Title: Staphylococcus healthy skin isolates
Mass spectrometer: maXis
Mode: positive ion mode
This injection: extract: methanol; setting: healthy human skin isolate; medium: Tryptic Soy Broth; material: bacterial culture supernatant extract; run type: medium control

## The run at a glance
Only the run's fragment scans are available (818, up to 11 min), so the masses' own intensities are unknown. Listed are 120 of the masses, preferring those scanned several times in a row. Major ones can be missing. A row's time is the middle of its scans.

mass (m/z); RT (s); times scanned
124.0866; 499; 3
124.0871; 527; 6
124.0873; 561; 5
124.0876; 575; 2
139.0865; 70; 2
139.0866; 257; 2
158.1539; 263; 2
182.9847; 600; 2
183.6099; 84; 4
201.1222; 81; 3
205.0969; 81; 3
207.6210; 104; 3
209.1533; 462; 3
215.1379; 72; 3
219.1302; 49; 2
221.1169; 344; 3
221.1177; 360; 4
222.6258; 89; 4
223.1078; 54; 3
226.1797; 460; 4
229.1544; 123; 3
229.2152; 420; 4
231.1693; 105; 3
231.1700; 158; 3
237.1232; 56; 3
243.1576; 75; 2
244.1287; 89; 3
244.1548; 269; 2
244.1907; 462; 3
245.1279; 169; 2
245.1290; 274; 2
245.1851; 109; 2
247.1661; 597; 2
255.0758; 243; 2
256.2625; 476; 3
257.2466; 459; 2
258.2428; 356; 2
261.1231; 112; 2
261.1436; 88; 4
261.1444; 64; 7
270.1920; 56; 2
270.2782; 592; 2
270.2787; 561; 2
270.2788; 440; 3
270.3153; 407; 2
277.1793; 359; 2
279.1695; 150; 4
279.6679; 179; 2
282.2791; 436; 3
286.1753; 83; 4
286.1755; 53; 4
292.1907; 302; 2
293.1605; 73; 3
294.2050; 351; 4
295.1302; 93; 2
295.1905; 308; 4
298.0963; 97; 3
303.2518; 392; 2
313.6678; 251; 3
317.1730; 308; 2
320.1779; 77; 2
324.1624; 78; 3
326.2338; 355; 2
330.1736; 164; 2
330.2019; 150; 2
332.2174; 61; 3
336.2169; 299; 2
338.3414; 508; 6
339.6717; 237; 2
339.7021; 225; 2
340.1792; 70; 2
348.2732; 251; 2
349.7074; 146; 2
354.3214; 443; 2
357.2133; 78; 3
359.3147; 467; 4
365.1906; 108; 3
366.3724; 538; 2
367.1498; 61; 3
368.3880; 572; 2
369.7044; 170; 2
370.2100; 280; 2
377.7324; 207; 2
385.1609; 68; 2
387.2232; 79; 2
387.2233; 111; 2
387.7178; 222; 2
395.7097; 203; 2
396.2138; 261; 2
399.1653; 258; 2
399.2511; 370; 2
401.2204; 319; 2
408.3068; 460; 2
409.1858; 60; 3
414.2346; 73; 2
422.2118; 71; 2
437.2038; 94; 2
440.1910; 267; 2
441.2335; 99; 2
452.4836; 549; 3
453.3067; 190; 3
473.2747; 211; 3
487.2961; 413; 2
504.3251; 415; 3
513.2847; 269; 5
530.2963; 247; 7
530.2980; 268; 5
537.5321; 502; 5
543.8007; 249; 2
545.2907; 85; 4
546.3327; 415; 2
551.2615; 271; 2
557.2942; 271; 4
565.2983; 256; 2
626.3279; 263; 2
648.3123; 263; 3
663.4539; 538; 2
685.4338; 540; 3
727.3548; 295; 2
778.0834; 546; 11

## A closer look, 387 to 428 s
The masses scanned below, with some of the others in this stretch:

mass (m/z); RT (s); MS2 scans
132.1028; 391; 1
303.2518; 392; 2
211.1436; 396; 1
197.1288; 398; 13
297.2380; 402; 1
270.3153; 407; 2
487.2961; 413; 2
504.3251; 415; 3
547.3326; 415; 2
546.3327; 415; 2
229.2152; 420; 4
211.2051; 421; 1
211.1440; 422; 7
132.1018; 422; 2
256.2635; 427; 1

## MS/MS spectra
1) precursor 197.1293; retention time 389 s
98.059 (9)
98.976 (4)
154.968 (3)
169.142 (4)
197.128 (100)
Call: Tentative composition C10H17N2O2+. This scan alone may not settle the call.

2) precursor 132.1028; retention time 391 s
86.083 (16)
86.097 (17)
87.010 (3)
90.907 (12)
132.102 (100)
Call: Neutral losses: CH2O2 to 86.097. Tentative composition C6H14NO2+.

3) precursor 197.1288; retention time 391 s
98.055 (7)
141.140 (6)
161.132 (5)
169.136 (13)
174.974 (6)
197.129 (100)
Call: Neutral losses: CO to 169.136. Tentative composition C10H17N2O2+. This scan alone may not settle the call.

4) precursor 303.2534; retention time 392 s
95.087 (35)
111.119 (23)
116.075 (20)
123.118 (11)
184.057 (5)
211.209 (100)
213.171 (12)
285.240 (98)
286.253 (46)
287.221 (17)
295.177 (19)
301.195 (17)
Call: Fragments: 287.221 C16H31O4+, 285.240 C17H33O3+, 123.118 C9H15+, 111.119 C8H15+, 95.087 C7H11+. Composition C17H35O4+; not identified further. Much of the strong signal is not assigned to this ion.

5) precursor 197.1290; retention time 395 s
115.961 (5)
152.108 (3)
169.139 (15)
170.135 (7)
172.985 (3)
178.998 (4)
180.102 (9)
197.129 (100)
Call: Neutral losses: NH3 to 180.102, CH3NO to 152.108. Composition C10H17N2O2+; not identified further. This scan alone may not settle the call.

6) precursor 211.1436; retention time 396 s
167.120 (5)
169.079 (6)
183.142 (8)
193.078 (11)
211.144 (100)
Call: Composition C11H19N2O2+; not identified further. This scan alone may not settle the call.

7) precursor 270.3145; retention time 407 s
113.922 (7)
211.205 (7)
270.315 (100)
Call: Tentative composition C18H40N+. This scan alone may not settle the call.

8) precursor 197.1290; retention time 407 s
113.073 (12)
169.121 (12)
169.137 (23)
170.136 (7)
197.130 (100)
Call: Composition C10H17N2O2+; not identified further. This scan alone may not settle the call.

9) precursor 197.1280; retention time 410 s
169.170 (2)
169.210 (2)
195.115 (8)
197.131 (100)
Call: Tentative composition C10H17N2O2+. This scan alone may not settle the call.

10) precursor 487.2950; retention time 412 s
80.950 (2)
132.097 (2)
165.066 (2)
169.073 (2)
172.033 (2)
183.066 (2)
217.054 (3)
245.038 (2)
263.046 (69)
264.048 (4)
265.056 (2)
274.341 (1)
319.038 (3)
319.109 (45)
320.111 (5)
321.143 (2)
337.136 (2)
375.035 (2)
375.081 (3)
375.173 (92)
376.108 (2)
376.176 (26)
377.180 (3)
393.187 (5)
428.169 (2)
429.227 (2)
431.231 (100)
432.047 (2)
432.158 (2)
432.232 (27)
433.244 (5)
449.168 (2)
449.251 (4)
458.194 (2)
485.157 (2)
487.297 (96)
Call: Neutral losses: C4H8 to 431.231. Assigned product ions: 431.231 C25H36O4P+, 375.173 C21H28O4P+, 319.109 C17H20O4P+. [M+H]+ of C29H43O4P; best candidate, uncertain: CC(C)(C)c1cc2c(c(C(C)(C)C)c1)OP(=O)(O)Oc1c(cc(C(C)(C)C)cc1C(C)(C)C)C2. (p = 0.56).
Possible structures for C29H43O4P [M+H]+ (probability):
  CC(C)(C)c1cc2c(c(C(C)(C)C)c1)OP(=O)(O)Oc1c(cc(C(C)(C)C)cc1C(C)(C)C)C2, p=56%
  COP1(=O)Oc2c(cc(C(C)(C)C)cc2C(C)(C)C)-c2cc(C(C)(C)C)cc(C(C)(C)C)c2O1, p=3%
  CC(C)(C)c1cc(C(C)(C)C)c2cc1Cc1cc(c(C(C)(C)C)cc1C(C)(C)C)OP(=O)(O)O2, p=3%
  none of these, p=38%

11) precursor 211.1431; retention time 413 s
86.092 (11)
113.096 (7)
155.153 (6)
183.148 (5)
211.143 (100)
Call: Neutral losses: CO to 183.148. Peaks explained: 183.148 C10H19N2O+, 155.153 C9H19N2+, 113.096 C7H13O+. Likely formula C11H18N2O2 ([M+H]+, ion C11H19N2O2+). (p = 0.72).
Possible structures for C11H18N2O2 [M+H]+ (probability):
  CCCCC1NC(=O)C2CCCN2C1=O, p=8%
  Cyclo(proline-leucine), CC(C)CC1NC(=O)C2CCCN2C1=O, p=6%
  none of these, p=86%

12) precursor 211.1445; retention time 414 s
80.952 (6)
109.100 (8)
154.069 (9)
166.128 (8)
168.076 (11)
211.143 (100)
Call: Tentative composition C11H19N2O2+. This scan alone may not settle the call.

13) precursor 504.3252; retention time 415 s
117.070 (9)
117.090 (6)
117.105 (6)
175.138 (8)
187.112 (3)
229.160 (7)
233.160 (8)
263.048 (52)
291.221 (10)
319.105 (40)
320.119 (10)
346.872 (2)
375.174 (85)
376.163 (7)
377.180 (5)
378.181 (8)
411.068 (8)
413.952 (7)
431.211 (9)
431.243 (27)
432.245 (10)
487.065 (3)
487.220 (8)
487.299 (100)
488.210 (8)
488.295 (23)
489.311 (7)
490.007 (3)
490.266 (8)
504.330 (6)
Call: Appears at about the same time as scan 10, and the two masses fit one molecule, C29H43O4P, as [M+H]+ there and [M+NH4]+ here. The ion is then C29H47NO4P+.

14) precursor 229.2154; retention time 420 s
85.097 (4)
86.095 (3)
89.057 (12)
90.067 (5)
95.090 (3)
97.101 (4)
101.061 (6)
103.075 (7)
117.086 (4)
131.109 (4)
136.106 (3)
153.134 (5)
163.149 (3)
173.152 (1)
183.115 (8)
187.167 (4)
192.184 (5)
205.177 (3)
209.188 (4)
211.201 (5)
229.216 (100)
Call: Neutral losses: C3H6 to 187.167, C4H8 to 173.152. By mass alone: 97.101 C7H13+.

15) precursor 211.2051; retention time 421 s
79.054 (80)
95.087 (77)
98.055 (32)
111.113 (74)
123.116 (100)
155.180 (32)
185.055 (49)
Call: Assigned product ions: 123.116 C9H15+, 79.054 C6H7+. Tentative composition C14H27O+. (p = 0.88)

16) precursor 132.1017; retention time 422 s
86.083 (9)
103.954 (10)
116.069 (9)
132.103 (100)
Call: Tentative composition C6H14NO2+.

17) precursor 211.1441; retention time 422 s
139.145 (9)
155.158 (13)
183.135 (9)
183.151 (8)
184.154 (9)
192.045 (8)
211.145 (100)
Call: Neutral losses: CO to 183.151. Composition C11H19N2O2+; not identified further. This scan alone may not settle the call.

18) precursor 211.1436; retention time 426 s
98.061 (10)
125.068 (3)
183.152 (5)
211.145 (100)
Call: Likely formula C11H18N2O2 ([M+H]+, ion C11H19N2O2+). (p = 0.92).
Possible structures for C11H18N2O2 [M+H]+ (probability):
  Cyclo(proline-leucine), CC(C)CC1NC(=O)C2CCCN2C1=O, p=27%
  none of these, p=73%

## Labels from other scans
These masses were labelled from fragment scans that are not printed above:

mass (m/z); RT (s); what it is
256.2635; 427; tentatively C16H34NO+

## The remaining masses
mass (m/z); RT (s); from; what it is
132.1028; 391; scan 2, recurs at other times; tentatively C6H14NO2+ (perhaps background, or a peak's tail)
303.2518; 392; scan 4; probably C17H35O4+ (the spectrum may be mixed)
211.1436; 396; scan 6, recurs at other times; probably C11H19N2O2+ (perhaps background, or a peak's tail)
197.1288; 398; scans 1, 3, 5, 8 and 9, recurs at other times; tentatively C10H17N2O2+ (perhaps background, or a peak's tail)
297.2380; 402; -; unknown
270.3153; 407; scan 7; tentatively C18H40N+
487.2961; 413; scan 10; tentatively CC(C)(C)c1cc2c(c(C(C)(C)C)c1)OP(=O)(O)Oc1c(cc(C(C)(C)C)cc1C(C)(C)C)C2, C29H43O4P [M+H]+, usually a lab contaminant
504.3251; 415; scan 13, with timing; probably [M+NH4]+ of the molecule that gives 487.2961 (C29H43O4P), usually a lab contaminant
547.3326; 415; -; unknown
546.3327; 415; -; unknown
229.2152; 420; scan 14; unknown
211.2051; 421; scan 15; tentatively C14H27O+
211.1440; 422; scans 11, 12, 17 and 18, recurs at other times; probably C11H18N2O2 [M+H]+ (perhaps background, or a peak's tail)
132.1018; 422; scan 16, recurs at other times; tentatively C6H14NO2+ (perhaps background, or a peak's tail)

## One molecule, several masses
- At 413 s, 2 masses probably come from one molecule, tentatively CC(C)(C)c1cc2c(c(C(C)(C)C)c1)OP(=O)(O)Oc1c(cc(C(C)(C)C)cc1C(C)(C)C)C2 (C29H43O4P), usually a lab contaminant: 487.2961 [M+H]+ and 504.3251 [M+NH4]+.